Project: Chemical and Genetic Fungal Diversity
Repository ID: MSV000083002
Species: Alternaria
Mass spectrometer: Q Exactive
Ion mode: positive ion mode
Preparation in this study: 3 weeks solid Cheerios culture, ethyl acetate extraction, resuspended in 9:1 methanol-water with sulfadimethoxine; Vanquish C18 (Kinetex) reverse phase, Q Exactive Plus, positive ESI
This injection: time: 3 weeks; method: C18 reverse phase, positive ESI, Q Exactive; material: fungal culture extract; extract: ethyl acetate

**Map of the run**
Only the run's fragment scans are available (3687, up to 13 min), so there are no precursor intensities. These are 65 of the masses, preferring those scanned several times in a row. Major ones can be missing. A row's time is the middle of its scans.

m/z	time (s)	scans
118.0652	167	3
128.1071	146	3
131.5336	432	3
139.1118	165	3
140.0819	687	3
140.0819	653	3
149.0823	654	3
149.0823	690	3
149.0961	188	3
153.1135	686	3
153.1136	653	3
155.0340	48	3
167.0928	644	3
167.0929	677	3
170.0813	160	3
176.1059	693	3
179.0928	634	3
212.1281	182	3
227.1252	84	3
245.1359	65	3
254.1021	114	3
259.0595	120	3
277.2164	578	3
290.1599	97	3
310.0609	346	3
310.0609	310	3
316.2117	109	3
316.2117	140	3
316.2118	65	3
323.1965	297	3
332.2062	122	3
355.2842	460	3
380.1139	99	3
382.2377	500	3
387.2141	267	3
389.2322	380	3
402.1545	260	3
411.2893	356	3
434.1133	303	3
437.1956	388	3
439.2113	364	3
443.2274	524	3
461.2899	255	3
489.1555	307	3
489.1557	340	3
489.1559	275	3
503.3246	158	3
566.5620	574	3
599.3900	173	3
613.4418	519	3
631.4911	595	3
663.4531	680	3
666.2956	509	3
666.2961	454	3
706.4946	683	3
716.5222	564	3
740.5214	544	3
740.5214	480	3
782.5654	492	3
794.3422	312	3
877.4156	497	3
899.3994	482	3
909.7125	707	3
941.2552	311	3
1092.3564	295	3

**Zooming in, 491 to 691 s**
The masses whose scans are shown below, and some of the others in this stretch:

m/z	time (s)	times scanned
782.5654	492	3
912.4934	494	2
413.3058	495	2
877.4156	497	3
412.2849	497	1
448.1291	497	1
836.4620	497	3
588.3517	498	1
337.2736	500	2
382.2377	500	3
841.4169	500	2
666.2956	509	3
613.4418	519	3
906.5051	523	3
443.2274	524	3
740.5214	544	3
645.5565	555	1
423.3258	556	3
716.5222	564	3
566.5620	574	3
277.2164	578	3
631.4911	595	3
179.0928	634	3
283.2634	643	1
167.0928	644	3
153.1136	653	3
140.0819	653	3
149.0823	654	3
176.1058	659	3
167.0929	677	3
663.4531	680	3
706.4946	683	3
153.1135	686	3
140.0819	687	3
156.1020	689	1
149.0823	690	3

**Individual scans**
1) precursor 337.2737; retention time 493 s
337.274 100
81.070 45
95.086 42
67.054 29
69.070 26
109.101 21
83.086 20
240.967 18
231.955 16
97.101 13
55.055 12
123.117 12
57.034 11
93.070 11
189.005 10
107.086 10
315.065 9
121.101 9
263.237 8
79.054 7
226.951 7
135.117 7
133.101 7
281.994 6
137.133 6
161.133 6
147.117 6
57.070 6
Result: Tentatively the lipid MG 18:2 (C21H38O4, [M+H-H2O]+).
Peaks:
  337.274 C21H37O3+ (precursor)
  263.237 C18H31O+ (C3H6O2 lost)
  161.133 C12H17+
  147.117 C11H15+
  137.133 C10H17+
  135.117 C10H15+
  133.101 C10H13+
  123.117 C9H15+
  121.101 C9H13+
  109.101 C8H13+
  107.086 C8H11+
  97.101 C7H13+
  95.086 C7H11+
  93.070 C7H9+
  83.086 C6H11+
  81.070 C6H9+
  79.054 C6H7+
  69.070 C5H9+
  67.054 C5H7+
  57.070 C4H9+
  57.034 C3H5O+
  55.055 C4H7+

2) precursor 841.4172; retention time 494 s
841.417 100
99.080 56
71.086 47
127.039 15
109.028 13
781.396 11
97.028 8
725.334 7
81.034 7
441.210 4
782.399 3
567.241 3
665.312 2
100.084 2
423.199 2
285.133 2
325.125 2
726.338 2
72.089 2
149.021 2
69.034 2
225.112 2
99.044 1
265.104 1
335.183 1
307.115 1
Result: Tentative composition C40H66NaO17+.
Peaks:
  841.417 C40H66NaO17+ (precursor)
  781.396 C38H62NaO15+ (C2H4O2 lost)
  725.334 C34H54NaO15+
  665.312 C32H50NaO13+
  567.241 C26H40NaO12+
  441.210 C20H34NaO9+
  127.039 C6H7O3+
  109.028 C6H5O2+
  99.080 C6H11O+
  97.028 C5H5O2+
  81.034 C5H5O+
  71.086 C5H11+

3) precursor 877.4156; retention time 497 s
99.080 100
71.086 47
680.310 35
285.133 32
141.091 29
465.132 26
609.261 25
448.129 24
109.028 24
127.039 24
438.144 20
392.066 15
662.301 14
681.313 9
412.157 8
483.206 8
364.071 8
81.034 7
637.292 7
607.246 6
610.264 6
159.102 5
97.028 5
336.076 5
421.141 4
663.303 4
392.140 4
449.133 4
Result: By mass alone: 141.091 C8H13O2+, 127.039 C6H7O3+, 109.028 C6H5O2+, 99.080 C6H11O+, 81.034 C5H5O+, 71.086 C5H11+. No formula scored well. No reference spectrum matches.

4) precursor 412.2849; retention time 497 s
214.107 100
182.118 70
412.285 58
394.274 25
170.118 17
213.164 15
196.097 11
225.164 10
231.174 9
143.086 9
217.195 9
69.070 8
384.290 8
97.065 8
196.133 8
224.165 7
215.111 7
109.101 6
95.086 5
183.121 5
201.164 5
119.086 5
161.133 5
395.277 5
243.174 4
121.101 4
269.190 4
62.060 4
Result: Ion formula C26H38NO3+; adduct and structure open. Class: Prenol lipids.
Peaks:
  412.285 C26H38NO3+ (precursor)
  394.274 C26H36NO2+ (H2O lost)
  384.290 C25H38NO2+ (CO lost)
  243.174 C17H23O+
  231.174 C16H23O+
  225.164 C17H21+
  224.165 C13H22NO2+
  217.195 C16H25+
  213.164 C16H21+
  201.164 C15H21+
  196.133 C11H18NO2+
  196.097 C10H14NO3+
  182.118 C10H16NO2+
  170.118 C9H16NO2+
  161.133 C12H17+
  143.086 C11H11+
  119.086 C9H11+
  109.101 C8H13+
  97.065 C6H9O+
  95.086 C7H11+
  69.070 C5H9+

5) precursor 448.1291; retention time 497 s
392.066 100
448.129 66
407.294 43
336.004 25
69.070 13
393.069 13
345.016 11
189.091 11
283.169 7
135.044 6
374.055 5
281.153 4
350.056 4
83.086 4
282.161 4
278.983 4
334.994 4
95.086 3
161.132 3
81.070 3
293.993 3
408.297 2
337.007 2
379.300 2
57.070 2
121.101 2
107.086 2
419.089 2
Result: Mass differences fit C4H8 to 392.066. By mass alone: 69.070 C5H9+. No formula scored well. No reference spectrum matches.

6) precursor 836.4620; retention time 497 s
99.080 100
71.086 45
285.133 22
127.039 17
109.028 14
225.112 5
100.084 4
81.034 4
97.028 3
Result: By mass alone: 127.039 C6H7O3+, 109.028 C6H5O2+, 99.080 C6H11O+, 71.086 C5H11+. No formula scored well. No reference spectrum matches.

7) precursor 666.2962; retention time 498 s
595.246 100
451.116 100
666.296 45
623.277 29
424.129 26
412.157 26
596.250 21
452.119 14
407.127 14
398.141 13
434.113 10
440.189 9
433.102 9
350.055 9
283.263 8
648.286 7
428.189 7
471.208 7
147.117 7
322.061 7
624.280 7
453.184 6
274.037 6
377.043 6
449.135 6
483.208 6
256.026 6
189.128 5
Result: Ranked ion formulas (unconfirmed): C29H48NO16+, score 0.86. If C29H48NO16+: fragment formulas: 648.286 C29H46NO15+, 483.208 C20H35O13+, 471.208 C19H35O13+, 434.113 C13H24NO15+, 424.129 C12H26NO15+, 350.055 C8H16NO14+, 322.061 C7H16NO13+, 283.263 C18H35O2+, 189.128 C13H17O+, 147.117 C11H15+. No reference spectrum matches.

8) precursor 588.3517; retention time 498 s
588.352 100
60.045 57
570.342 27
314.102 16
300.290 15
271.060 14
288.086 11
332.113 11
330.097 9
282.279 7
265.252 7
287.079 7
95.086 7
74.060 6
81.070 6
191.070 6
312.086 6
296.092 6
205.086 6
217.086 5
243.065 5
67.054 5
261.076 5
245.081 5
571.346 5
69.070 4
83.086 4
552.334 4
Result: Tentative composition C33H50NO8+.
Peaks:
  588.352 C33H50NO8+ (precursor)
  570.342 C33H48NO7+ (H2O lost)
  332.113 C17H18NO6+
  330.097 C17H16NO6+
  314.102 C17H16NO5+
  312.086 C17H14NO5+
  300.290 C18H38NO2+
  296.092 C17H14NO4+
  288.086 C15H14NO5+
  287.079 C15H13NO5+•
  282.279 C18H36NO+
  271.060 C15H11O5+
  265.252 C18H33O+
  261.076 C14H13O5+
  245.081 C14H13O4+
  243.065 C14H11O4+
  217.086 C13H13O3+
  205.086 C12H13O3+
  191.070 C11H11O3+
  95.086 C7H11+
  83.086 C6H11+
  81.070 C6H9+
  74.060 C3H8NO+
  69.070 C5H9+
  67.054 C5H7+
  60.045 C2H6NO+

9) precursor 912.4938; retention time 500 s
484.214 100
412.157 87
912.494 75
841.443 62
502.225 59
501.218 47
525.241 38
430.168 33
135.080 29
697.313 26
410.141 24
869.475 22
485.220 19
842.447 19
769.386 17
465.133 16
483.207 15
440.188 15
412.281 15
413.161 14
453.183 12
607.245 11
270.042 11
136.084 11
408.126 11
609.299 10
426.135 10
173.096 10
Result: By mass alone: 135.080 C9H11O+. No formula scored well. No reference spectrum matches.

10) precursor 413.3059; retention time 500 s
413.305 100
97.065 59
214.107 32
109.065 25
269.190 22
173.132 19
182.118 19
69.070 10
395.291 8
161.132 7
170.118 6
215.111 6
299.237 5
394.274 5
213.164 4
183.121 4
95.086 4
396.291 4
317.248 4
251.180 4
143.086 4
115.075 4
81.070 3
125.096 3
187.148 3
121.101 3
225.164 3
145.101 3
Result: Tentative composition C27H41O3+.
Peaks:
  413.305 C27H41O3+ (precursor)
  317.248 C21H33O2+ (C6H8O lost)
  299.237 C21H31O+
  269.190 C19H25O+
  251.180 C19H23+
  225.164 C17H21+
  213.164 C16H21+
  187.148 C14H19+
  173.132 C13H17+
  161.132 C12H17+
  145.101 C11H13+
  143.086 C11H11+
  125.096 C8H13O+
  121.101 C9H13+
  115.075 C6H11O2+
  109.065 C7H9O+
  97.065 C6H9O+
  95.086 C7H11+
  81.070 C6H9+
  69.070 C5H9+
Chance of each structure for C27H40O3 [M+H]+:
  spirost-4-en-3-one, CC1CCC2(OC1)OC1CC3C4CCC5=CC(=O)CCC5(C)C4CCC3(C)C1C2C (0.44)
  other (0.56)

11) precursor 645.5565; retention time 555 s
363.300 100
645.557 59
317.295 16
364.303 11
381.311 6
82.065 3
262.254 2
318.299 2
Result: Tentative composition C40H73N2O4+.
Peaks:
  645.557 C40H73N2O4+ (precursor)
  381.311 C22H41N2O3+
  363.300 C22H39N2O2+
  317.295 C21H37N2+

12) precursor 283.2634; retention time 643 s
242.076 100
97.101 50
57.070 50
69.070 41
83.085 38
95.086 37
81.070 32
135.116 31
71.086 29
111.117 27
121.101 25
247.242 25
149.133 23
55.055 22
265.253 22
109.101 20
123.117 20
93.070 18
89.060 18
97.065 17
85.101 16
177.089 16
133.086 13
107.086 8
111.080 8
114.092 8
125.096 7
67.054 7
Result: Ion formula C18H35O2+; adduct and structure open. Class: Fatty Acyls.
Peaks:
  265.253 C18H33O+ (H2O lost)
  247.242 C18H31+ (2 H2O lost)
  149.133 C11H17+
  135.116 C10H15+
  125.096 C8H13O+
  123.117 C9H15+
  121.101 C9H13+
  111.117 C8H15+
  111.080 C7H11O+
  109.101 C8H13+
  107.086 C8H11+
  97.101 C7H13+
  97.065 C6H9O+
  95.086 C7H11+
  93.070 C7H9+
  85.101 C6H13+
  83.085 C6H11+
  81.070 C6H9+
  71.086 C5H11+
  69.070 C5H9+
  67.054 C5H7+
  57.070 C4H9+
  55.055 C4H7+

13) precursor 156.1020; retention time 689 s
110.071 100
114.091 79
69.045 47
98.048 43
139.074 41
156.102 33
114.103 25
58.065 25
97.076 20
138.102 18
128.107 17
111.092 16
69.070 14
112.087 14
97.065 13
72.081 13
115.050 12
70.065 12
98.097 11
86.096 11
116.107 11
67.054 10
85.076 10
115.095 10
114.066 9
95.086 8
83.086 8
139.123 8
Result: Ion C8H14NO2+, likely [M+H]+ of C8H13NO2; structure open.

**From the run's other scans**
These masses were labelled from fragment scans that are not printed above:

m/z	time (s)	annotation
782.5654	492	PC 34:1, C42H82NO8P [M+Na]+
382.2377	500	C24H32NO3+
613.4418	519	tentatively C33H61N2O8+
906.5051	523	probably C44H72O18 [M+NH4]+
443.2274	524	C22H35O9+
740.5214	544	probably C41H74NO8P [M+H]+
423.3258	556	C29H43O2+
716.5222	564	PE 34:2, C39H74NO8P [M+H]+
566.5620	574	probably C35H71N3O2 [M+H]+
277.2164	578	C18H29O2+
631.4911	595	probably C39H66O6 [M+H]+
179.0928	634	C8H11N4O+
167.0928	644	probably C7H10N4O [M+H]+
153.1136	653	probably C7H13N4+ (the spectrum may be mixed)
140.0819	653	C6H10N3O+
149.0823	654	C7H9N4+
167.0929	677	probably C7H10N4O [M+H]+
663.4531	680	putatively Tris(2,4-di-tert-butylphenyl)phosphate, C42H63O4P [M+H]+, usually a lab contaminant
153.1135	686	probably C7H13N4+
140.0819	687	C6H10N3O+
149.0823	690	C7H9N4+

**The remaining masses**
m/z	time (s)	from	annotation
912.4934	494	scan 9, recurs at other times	unknown (perhaps background, or a peak's tail)
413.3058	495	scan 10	tentatively C27H41O3+
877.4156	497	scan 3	unknown
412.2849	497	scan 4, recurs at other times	C26H38NO3+ (perhaps background, or a peak's tail)
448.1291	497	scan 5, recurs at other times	unknown (perhaps background, or a peak's tail)
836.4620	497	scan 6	unknown
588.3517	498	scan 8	tentatively C33H50NO8+
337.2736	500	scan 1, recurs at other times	tentatively MG 18:2, C21H38O4 [M+H-H2O]+ (perhaps background, or a peak's tail)
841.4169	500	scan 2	tentatively C40H66NaO17+
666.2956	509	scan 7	unknown
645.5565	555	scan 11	tentatively C40H73N2O4+
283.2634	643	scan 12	C18H35O2+
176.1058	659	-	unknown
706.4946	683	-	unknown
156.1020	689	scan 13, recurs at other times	probably C8H13NO2 [M+H]+ (perhaps background, or a peak's tail)